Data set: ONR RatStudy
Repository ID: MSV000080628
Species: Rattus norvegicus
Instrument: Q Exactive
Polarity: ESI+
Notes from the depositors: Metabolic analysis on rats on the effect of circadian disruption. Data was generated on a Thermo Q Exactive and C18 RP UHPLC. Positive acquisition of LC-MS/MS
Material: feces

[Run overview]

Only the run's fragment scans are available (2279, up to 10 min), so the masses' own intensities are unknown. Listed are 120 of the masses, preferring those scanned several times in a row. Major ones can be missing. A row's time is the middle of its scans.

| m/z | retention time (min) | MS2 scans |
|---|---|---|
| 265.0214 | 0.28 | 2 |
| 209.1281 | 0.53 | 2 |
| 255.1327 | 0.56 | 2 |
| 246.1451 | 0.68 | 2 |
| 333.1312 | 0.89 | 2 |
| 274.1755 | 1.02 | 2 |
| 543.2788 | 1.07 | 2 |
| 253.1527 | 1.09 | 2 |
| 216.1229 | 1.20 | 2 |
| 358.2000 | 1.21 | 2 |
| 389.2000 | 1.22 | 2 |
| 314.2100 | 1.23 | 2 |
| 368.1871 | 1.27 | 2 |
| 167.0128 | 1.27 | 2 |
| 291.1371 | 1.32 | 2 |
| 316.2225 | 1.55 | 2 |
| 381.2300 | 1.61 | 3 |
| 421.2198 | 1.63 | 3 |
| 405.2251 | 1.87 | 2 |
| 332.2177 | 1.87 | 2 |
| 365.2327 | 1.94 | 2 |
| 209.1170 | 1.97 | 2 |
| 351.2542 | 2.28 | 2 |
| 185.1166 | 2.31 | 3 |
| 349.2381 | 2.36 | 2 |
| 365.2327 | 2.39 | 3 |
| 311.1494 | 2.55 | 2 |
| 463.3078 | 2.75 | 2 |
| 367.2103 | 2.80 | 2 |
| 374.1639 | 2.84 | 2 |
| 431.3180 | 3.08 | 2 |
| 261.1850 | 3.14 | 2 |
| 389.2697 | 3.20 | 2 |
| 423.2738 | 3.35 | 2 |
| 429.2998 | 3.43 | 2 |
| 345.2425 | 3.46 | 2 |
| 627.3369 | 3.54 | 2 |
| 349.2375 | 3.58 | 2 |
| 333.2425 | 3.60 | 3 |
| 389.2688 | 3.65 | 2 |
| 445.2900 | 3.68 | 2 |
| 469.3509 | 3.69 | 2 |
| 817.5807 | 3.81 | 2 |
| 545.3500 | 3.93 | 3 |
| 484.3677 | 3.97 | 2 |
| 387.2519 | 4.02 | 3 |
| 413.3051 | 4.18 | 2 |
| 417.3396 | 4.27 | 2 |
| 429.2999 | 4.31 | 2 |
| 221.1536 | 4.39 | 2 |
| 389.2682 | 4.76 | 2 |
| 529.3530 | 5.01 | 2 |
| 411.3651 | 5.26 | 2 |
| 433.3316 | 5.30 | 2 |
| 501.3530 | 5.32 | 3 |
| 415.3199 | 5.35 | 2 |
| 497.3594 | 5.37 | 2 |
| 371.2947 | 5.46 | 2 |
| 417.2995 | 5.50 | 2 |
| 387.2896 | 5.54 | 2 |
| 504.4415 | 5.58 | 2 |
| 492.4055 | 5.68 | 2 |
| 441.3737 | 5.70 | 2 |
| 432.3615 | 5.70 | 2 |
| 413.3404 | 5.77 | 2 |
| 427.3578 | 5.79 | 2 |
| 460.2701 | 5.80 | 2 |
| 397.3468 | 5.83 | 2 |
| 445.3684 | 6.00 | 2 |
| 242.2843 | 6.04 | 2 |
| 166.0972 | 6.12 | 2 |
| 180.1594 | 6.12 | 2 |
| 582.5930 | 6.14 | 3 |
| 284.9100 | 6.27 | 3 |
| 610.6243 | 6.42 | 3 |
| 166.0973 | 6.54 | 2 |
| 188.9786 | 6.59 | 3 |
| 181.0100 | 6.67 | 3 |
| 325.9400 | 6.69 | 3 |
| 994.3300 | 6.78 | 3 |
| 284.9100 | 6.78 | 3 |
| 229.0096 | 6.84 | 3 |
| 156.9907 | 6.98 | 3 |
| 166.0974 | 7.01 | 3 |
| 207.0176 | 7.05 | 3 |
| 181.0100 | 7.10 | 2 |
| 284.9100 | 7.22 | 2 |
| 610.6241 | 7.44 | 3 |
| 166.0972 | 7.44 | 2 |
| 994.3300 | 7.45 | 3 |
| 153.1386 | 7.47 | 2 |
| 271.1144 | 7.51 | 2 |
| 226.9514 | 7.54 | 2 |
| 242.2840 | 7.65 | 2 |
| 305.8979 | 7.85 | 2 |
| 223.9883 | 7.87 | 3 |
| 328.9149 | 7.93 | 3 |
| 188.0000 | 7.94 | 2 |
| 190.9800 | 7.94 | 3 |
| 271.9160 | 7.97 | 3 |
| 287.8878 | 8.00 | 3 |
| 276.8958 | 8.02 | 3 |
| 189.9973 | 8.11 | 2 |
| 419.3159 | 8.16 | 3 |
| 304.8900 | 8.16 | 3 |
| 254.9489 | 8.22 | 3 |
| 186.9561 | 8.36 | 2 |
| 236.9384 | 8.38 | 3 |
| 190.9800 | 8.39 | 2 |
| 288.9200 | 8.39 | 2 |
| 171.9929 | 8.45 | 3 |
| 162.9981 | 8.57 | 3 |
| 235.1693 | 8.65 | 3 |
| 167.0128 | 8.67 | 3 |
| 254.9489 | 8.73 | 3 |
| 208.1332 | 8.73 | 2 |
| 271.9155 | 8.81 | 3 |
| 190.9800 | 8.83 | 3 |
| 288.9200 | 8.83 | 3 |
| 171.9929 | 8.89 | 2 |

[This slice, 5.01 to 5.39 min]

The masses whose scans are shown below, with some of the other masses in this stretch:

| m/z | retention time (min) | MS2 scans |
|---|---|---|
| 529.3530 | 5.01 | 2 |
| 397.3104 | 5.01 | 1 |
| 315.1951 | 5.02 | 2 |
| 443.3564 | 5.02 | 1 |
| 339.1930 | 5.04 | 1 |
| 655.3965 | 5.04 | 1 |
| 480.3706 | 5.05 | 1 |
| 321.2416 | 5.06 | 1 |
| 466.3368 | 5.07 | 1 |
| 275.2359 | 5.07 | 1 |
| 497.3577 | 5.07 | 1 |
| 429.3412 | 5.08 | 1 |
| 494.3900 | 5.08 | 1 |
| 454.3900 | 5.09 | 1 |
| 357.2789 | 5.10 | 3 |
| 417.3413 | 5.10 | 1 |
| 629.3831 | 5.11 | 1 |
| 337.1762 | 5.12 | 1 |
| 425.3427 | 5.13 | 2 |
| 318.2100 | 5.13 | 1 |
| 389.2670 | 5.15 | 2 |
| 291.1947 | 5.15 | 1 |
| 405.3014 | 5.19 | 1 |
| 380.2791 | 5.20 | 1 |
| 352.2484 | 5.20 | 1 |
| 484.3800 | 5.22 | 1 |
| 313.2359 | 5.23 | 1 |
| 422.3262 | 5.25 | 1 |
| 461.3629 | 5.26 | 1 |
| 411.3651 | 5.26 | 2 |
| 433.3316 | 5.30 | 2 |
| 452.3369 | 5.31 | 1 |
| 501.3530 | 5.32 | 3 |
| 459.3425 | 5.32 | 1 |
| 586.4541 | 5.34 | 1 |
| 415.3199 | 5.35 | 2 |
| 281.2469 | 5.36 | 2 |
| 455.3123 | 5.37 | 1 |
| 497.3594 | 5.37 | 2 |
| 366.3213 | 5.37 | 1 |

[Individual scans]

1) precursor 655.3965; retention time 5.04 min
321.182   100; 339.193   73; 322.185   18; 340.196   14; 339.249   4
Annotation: Best ion formula, uncertain: C40H56NaO6+.
Fragment ions: 321.182 = C20H26NaO2+

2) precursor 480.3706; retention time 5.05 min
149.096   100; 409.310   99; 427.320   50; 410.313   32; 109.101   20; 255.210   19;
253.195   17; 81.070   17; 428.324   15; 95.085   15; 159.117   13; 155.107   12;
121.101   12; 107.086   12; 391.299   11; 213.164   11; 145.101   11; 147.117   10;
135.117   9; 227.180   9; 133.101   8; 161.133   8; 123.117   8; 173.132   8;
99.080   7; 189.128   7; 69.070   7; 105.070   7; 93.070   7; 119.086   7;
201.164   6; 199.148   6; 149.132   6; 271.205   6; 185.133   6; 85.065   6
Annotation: Best ion formula, uncertain: C28H50NO5+. A better scan would help confirm this.
Fragment ions: 427.320 = C28H43O3+ (loss of 2 H2O + NH3) | 409.310 = C28H41O2+ | 391.299 = C28H39O+ | 255.210 = C19H27+ | 253.195 = C19H25+ | 227.180 = C17H23+ | 213.164 = C16H21+ | 201.164 = C15H21+ | 199.148 = C15H19+ | 189.128 = C13H17O+ | 185.133 = C14H17+ | 173.132 = C13H17+ | 161.133 = C12H17+ | 159.117 = C12H15+ | 155.107 = C9H15O2+ | 149.132 = C11H17+ | 149.096 = C10H13O+ | 147.117 = C11H15+ | 145.101 = C11H13+ | 135.117 = C10H15+ | 133.101 = C10H13+ | 123.117 = C9H15+ | 119.086 = C9H11+ | 109.101 = C8H13+ | 107.086 = C8H11+ | 105.070 = C8H9+ | 99.080 = C6H11O+ | 95.085 = C7H11+ | 93.070 = C7H9+ | 85.065 = C5H9O+ | 81.070 = C6H9+ | 69.070 = C5H9+

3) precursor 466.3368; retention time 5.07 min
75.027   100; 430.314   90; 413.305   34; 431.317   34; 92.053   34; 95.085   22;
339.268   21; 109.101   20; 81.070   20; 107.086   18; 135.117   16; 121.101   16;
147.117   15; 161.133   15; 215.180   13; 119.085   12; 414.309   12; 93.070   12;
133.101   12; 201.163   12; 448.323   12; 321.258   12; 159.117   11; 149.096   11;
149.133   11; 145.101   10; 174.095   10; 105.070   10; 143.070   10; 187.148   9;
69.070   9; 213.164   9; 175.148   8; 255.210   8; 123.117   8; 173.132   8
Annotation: [M+H]+ of C27H47NO3S; a weak lead is CSCCNC(=O)CCC(C)C1CCC2C3CCC4CC(O)CCC4(C)C3CC(O)C12C or something close to it. A better scan would help confirm this.
Fragment ions: 448.323 = C27H46NO2S+ (loss of H2O) | 430.314 = C27H44NOS+ (loss of 2 H2O) | 413.305 = C24H45O3S+ (loss of C3H3N) | 339.268 = C24H35O+ | 321.258 = C24H33+ | 255.210 = C19H27+ | 215.180 = C16H23+ | 213.164 = C16H21+ | 201.163 = C15H21+ | 187.148 = C14H19+ | 175.148 = C13H19+ | 174.095 = C8H16NOS+ | 173.132 = C13H17+ | 161.133 = C12H17+ | 159.117 = C12H15+ | 149.133 = C11H17+ | 149.096 = C10H13O+ | 147.117 = C11H15+ | 145.101 = C11H13+ | 143.070 = C7H11O3+ | 135.117 = C10H15+ | 133.101 = C10H13+ | 123.117 = C9H15+ | 119.085 = C9H11+ | 109.101 = C8H13+ | 107.086 = C8H11+ | 105.070 = C8H9+ | 95.085 = C7H11+ | 93.070 = C7H9+ | 92.053 = C3H10NS+ | 81.070 = C6H9+ | 75.027 = C3H7S+ | 69.070 = C5H9+
Candidates for C27H47NO3S [M+H]+, with the chance of each: CSCCNC(=O)CCC(C)C1CCC2C3CCC4CC(O)CCC4(C)C3CC(O)C12C, p=0.35 | CSCCNC(=O)CCC(C)C1CCC2C3C(O)CC4CC(O)CCC4(C)C3CCC12C, p=0.15 | something else, p=0.50

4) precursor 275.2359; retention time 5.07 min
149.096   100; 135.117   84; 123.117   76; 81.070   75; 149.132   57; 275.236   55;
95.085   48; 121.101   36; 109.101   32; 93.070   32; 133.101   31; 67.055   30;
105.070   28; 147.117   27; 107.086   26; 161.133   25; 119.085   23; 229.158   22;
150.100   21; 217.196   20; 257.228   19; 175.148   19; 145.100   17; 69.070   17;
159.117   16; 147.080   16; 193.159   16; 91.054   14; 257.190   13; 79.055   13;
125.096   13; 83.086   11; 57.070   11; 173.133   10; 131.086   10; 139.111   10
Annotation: Composition C19H31O+; not identified further.
Fragment ions: 275.236 = C19H31O+ precursor | 257.228 = C19H29+ (loss of H2O) | 217.196 = C16H25+ (loss of C3H6O) | 193.159 = C13H21O+ (loss of C6H10) | 175.148 = C13H19+ | 173.133 = C13H17+ | 161.133 = C12H17+ | 159.117 = C12H15+ | 149.132 = C11H17+ | 149.096 = C10H13O+ | 147.117 = C11H15+ | 147.080 = C10H11O+ | 145.100 = C11H13+ | 139.111 = C9H15O+ | 135.117 = C10H15+ | 133.101 = C10H13+ | 131.086 = C10H11+ | 125.096 = C8H13O+ | 123.117 = C9H15+ | 119.085 = C9H11+ | 109.101 = C8H13+ | 107.086 = C8H11+ | 105.070 = C8H9+ | 95.085 = C7H11+ | 93.070 = C7H9+ | 91.054 = C7H7+ | 83.086 = C6H11+ | 81.070 = C6H9+ | 79.055 = C6H7+ | 69.070 = C5H9+ | 67.055 = C5H7+ | 57.070 = C4H9+

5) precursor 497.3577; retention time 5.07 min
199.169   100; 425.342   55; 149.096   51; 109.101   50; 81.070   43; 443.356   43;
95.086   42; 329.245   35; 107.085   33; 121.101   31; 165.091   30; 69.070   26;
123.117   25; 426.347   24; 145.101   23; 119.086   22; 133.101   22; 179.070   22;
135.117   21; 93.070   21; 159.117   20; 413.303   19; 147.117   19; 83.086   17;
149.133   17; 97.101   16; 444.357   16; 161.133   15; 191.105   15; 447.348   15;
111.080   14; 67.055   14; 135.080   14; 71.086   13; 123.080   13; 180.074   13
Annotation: By mass alone: 161.133 C12H17+, 159.117 C12H15+, 149.133 C11H17+, 147.117 C11H15+, 145.101 C11H13+, 135.117 C10H15+, 133.101 C10H13+, 123.117 C9H15+, 119.086 C9H11+, 109.101 C8H13+, 107.085 C8H11+, 97.101 C7H13+, 95.086 C7H11+, 93.070 C7H9+, 83.086 C6H11+, 81.070 C6H9+, 71.086 C5H11+, 69.070 C5H9+, 67.055 C5H7+.

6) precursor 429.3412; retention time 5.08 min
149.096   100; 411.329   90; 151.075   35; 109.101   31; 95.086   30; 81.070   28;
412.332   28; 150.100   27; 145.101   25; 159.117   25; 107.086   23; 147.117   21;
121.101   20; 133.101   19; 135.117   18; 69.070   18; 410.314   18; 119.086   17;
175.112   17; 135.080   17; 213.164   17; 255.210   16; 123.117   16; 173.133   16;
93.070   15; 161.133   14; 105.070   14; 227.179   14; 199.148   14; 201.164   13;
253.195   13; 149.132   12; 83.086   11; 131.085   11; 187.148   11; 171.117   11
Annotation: Neutral losses: H2O to 411.329. By mass alone: 173.133 C13H17+, 171.117 C13H15+, 161.133 C12H17+, 159.117 C12H15+, 149.132 C11H17+, 147.117 C11H15+, 145.101 C11H13+, 135.117 C10H15+, 133.101 C10H13+, 131.085 C10H11+, 123.117 C9H15+, 119.086 C9H11+, 109.101 C8H13+, 107.086 C8H11+, 105.070 C8H9+, 95.086 C7H11+, 93.070 C7H9+, 83.086 C6H11+, 81.070 C6H9+, 69.070 C5H9+. Formula candidates: C25H49O3S+, score 0.12.

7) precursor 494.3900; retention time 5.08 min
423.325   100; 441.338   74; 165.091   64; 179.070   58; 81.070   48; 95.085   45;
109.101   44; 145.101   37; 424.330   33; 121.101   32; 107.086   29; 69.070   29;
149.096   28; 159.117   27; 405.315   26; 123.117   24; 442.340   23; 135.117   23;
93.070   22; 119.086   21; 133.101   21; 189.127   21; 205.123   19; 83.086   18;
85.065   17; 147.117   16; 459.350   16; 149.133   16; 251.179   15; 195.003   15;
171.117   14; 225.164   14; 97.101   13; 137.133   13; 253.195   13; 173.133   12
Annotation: By mass alone: 173.133 C13H17+, 171.117 C13H15+, 159.117 C12H15+, 149.133 C11H17+, 147.117 C11H15+, 145.101 C11H13+, 137.133 C10H17+, 135.117 C10H15+, 133.101 C10H13+, 123.117 C9H15+, 119.086 C9H11+, 109.101 C8H13+, 107.086 C8H11+, 97.101 C7H13+, 95.085 C7H11+, 93.070 C7H9+, 83.086 C6H11+, 81.070 C6H9+, 69.070 C5H9+.

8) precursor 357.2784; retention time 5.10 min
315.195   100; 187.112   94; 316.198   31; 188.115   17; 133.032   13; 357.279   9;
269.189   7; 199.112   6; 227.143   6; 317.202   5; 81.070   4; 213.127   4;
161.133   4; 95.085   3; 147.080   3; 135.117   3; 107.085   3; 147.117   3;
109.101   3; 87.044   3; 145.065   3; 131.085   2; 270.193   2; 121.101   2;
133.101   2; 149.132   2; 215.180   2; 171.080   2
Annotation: Best ion formula, uncertain: C24H37O2+. Some main peaks are unassigned, so the spectrum may be mixed.

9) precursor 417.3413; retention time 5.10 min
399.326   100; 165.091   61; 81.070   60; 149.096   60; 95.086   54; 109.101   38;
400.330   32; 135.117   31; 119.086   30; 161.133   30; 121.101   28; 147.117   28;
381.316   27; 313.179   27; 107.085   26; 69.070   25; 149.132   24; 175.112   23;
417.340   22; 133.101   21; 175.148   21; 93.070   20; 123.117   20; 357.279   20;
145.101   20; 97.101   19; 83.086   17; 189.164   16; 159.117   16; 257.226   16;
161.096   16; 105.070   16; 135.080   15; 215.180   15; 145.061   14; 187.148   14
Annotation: By mass alone: 161.133 C12H17+, 159.117 C12H15+, 149.132 C11H17+, 147.117 C11H15+, 145.101 C11H13+, 135.117 C10H15+, 133.101 C10H13+, 123.117 C9H15+, 119.086 C9H11+, 109.101 C8H13+, 107.085 C8H11+, 105.070 C8H9+, 97.101 C7H13+, 95.086 C7H11+, 93.070 C7H9+, 83.086 C6H11+, 81.070 C6H9+, 69.070 C5H9+.

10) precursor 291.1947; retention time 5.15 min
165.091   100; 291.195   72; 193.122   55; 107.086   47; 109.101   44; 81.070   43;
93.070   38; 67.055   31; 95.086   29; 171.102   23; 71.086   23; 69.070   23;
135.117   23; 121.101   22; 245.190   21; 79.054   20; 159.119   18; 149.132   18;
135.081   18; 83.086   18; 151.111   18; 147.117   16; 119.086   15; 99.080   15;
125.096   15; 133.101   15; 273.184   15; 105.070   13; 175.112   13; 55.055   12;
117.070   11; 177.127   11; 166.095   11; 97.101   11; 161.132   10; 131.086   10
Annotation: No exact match. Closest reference: FA 18:3;O ([M+H-H2O]+ 277.2162), shifted by +13.9793 (+O -H2). 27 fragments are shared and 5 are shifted. Ion formula C18H27O3+. Most simply CH2 oxidized to a carbonyl, position undetermined. Treat the relationship as a lead only.
Fragment ions: 291.195 = C18H27O3+ precursor | 273.184 = C18H25O2+ (loss of H2O) | 193.122 = C12H17O2+ (loss of C6H10O) | 177.127 = C12H17O+ | 175.112 = C12H15O+ | 165.091 = C10H13O2+ | 161.132 = C12H17+ | 151.111 = C10H15O+ | 149.132 = C11H17+ | 147.117 = C11H15+ | 135.117 = C10H15+ | 135.081 = C9H11O+ | 133.101 = C10H13+ | 131.086 = C10H11+ | 119.086 = C9H11+ | 117.070 = C9H9+ | 109.101 = C8H13+ | 107.086 = C8H11+ | 105.070 = C8H9+ | 99.080 = C6H11O+ | 97.101 = C7H13+ | 95.086 = C7H11+ | 93.070 = C7H9+ | 83.086 = C6H11+ | 81.070 = C6H9+ | 79.054 = C6H7+ | 71.086 = C5H11+ | 69.070 = C5H9+ | 67.055 = C5H7+ | 55.055 = C4H7+

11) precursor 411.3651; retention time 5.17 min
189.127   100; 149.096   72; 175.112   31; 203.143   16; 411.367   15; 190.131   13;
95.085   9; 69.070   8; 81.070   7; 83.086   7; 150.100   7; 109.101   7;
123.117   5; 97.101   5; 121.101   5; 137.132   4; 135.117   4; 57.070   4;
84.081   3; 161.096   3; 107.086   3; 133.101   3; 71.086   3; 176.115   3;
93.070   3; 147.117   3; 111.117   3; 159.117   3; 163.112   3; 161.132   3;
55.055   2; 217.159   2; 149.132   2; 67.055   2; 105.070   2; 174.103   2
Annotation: [M+H]+ of C29H46O; a weak lead is CC(C)=CCCC(C)CCCC(C)=CCCC1(C)CCc2cc(C)c(C)c(C)c2O1 or something close to it.
Fragment ions: 203.143 = C14H19O+ | 189.127 = C13H17O+ | 175.112 = C12H15O+ | 149.096 = C10H13O+ | 123.117 = C9H15+ | 109.101 = C8H13+ | 97.101 = C7H13+ | 95.085 = C7H11+ | 83.086 = C6H11+ | 81.070 = C6H9+ | 69.070 = C5H9+
Candidates, with the chance of each: CC(C)=CCCC(C)CCCC(C)=CCCC1(C)CCc2cc(C)c(C)c(C)c2O1 as [M+H]+, p=0.09 | CC(C)=CCCC(C)CCCC(C)CCCC1(C)CCc2c(C)c(O)c(C)c(C)c2O1 as [M+H-H2O]+, p=0.06 | CC(C)=CCCC(C)CCCC(C)=CCCC1(C)CCc2c(C)cc(C)c(C)c2O1 as [M+H]+ (in silico), p=0.03 | something else, p=0.82

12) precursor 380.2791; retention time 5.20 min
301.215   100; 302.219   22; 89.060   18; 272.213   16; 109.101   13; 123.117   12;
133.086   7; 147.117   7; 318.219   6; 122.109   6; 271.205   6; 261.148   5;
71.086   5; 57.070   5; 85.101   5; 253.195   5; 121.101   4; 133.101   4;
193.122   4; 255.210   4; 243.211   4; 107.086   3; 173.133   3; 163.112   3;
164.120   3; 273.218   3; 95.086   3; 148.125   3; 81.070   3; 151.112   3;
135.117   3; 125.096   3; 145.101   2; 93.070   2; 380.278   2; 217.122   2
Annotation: Composition C22H38NO4+; not identified further.
Fragment ions: 380.278 = C22H38NO4+ precursor | 301.215 = C20H29O2+ | 272.213 = C19H28O+• | 271.205 = C19H27O+ | 255.210 = C19H27+ | 253.195 = C19H25+ | 193.122 = C12H17O2+ | 147.117 = C11H15+ | 133.101 = C10H13+ | 123.117 = C9H15+ | 109.101 = C8H13+ | 85.101 = C6H13+ | 71.086 = C5H11+ | 57.070 = C4H9+

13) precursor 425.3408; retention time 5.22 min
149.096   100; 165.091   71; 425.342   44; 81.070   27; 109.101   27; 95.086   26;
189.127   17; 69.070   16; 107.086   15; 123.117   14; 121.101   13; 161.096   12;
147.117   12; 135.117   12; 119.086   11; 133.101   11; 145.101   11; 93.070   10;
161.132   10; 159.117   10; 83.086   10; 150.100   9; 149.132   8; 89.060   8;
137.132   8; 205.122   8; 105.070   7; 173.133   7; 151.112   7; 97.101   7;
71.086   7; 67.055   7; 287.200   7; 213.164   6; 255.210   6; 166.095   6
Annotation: Composition C29H45O2+; not identified further.
Fragment ions: 425.342 = C29H45O2+ precursor | 287.200 = C19H27O2+ | 255.210 = C19H27+ | 213.164 = C16H21+ | 205.122 = C13H17O2+ | 189.127 = C13H17O+ | 173.133 = C13H17+ | 165.091 = C10H13O2+ | 161.132 = C12H17+ | 161.096 = C11H13O+ | 159.117 = C12H15+ | 151.112 = C10H15O+ | 149.132 = C11H17+ | 149.096 = C10H13O+ | 147.117 = C11H15+ | 145.101 = C11H13+ | 137.132 = C10H17+ | 135.117 = C10H15+ | 133.101 = C10H13+ | 123.117 = C9H15+ | 119.086 = C9H11+ | 109.101 = C8H13+ | 107.086 = C8H11+ | 105.070 = C8H9+ | 97.101 = C7H13+ | 95.086 = C7H11+ | 93.070 = C7H9+ | 83.086 = C6H11+ | 81.070 = C6H9+ | 71.086 = C5H11+ | 69.070 = C5H9+ | 67.055 = C5H7+

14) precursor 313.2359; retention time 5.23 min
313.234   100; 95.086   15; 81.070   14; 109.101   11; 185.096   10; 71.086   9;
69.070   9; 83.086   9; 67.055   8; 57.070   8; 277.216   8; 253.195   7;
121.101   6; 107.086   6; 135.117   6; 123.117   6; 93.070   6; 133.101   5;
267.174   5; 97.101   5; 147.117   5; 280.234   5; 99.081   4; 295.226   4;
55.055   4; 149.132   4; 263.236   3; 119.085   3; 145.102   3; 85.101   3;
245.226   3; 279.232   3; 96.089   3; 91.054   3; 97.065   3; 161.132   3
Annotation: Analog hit: FA 18:2;O | [M+H-H2O]+ | delta +34.0055 | +H2O2. (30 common, 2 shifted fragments) Ion formula C18H33O4+. Suggests two hydroxyls across a double bond. Treat the relationship as a lead only.
Fragment ions: 313.234 = C18H33O4+ precursor | 295.226 = C18H31O3+ (loss of H2O) | 277.216 = C18H29O2+ (loss of 2 H2O) | 161.132 = C12H17+ | 149.132 = C11H17+ | 147.117 = C11H15+ | 135.117 = C10H15+ | 133.101 = C10H13+ | 123.117 = C9H15+ | 119.085 = C9H11+ | 109.101 = C8H13+ | 107.086 = C8H11+ | 99.081 = C6H11O+ | 97.101 = C7H13+ | 97.065 = C6H9O+ | 95.086 = C7H11+ | 93.070 = C7H9+ | 91.054 = C7H7+ | 83.086 = C6H11+ | 81.070 = C6H9+ | 71.086 = C5H11+ | 69.070 = C5H9+ | 67.055 = C5H7+ | 57.070 = C4H9+ | 55.055 = C4H7+

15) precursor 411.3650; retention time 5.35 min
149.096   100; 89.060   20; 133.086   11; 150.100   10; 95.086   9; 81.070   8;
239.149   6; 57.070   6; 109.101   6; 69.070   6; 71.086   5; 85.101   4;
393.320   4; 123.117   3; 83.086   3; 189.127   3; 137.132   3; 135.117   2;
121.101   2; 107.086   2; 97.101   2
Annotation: By mass alone: 109.101 C8H13+, 95.086 C7H11+, 89.060 C4H9O2+, 81.070 C6H9+, 69.070 C5H9+, 57.070 C4H9+. Possible markers: 89.060 (polyethylene glycol unit).

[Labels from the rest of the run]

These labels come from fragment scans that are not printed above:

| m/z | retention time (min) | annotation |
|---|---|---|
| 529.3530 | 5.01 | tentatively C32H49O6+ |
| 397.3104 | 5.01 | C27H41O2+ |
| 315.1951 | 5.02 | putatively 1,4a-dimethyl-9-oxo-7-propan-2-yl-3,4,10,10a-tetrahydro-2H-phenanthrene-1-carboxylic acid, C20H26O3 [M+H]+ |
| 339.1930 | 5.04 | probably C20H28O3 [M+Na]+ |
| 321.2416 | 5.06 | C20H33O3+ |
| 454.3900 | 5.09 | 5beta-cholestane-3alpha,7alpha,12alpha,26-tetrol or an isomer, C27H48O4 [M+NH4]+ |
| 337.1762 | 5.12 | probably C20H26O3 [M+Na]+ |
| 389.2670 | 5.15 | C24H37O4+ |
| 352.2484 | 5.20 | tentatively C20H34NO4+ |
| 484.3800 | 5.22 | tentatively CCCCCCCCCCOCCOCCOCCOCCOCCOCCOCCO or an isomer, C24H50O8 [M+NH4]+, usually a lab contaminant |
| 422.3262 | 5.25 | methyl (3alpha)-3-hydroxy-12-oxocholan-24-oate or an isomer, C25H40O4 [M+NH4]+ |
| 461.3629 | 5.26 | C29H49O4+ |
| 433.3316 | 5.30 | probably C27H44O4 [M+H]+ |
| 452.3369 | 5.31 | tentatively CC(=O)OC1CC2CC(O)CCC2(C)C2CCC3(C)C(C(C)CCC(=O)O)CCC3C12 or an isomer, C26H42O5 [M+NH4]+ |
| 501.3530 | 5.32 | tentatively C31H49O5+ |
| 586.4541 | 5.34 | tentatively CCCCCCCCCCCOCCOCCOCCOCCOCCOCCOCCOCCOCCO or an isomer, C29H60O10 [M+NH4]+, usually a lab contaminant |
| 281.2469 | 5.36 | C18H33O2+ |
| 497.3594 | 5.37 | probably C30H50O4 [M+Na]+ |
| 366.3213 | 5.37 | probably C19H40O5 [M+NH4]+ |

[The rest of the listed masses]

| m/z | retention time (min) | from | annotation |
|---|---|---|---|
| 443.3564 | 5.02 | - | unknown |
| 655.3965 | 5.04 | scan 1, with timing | probably [2M+Na]+ of the molecule that gives 339.1930 (C20H28O3) |
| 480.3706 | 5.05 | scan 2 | tentatively C28H50NO5+ |
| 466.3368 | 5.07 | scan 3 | tentatively CSCCNC(=O)CCC(C)C1CCC2C3CCC4CC(O)CCC4(C)C3CC(O)C12C or an isomer, C27H47NO3S [M+H]+ |
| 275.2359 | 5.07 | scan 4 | C19H31O+ |
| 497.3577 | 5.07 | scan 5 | unknown |
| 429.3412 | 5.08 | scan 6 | unknown |
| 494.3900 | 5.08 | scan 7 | unknown |
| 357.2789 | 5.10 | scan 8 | tentatively C24H37O2+ (the spectrum may be mixed) |
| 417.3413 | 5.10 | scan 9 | unknown |
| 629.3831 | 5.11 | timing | probably [2M+H]+ of the molecule that gives 337.1762 (C20H26O3) |
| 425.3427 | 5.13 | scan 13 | C29H45O2+ |
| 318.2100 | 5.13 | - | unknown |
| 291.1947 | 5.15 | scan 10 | C18H27O3+ |
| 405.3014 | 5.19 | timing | probably [M+H]+ of the molecule that gives 422.3262 (C25H40O4) |
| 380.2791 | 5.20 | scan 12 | C22H38NO4+ |
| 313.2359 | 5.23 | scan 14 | C18H33O4+ |
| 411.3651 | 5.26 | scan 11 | tentatively CC(C)=CCCC(C)CCCC(C)=CCCC1(C)CCc2cc(C)c(C)c(C)c2O1 or an isomer, C29H46O [M+H]+ |
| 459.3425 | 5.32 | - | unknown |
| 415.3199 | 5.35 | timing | probably [M+H-H2O]+ of the molecule that gives 433.3316 (C27H44O4) |
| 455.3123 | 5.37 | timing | probably [M+Na]+ of the molecule that gives 433.3316 (C27H44O4) |

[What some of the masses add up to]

- At 5.04 min, 2 masses probably come from one molecule, C20H28O3: 339.1930 [M+Na]+ and 655.3965 [2M+Na]+.
- At 5.12 min, 2 masses probably come from one molecule, C20H26O3: 337.1762 [M+Na]+ and 629.3831 [2M+H]+.
- At 5.25 min, 2 masses probably come from one molecule, methyl (3alpha)-3-hydroxy-12-oxocholan-24-oate or an isomer (C25H40O4): 422.3262 [M+NH4]+ and 405.3014 [M+H]+.
- At 5.30 min, 3 masses probably come from one molecule, C27H44O4: 433.3316 [M+H]+, 455.3123 [M+Na]+ and 415.3199 [M+H-H2O]+.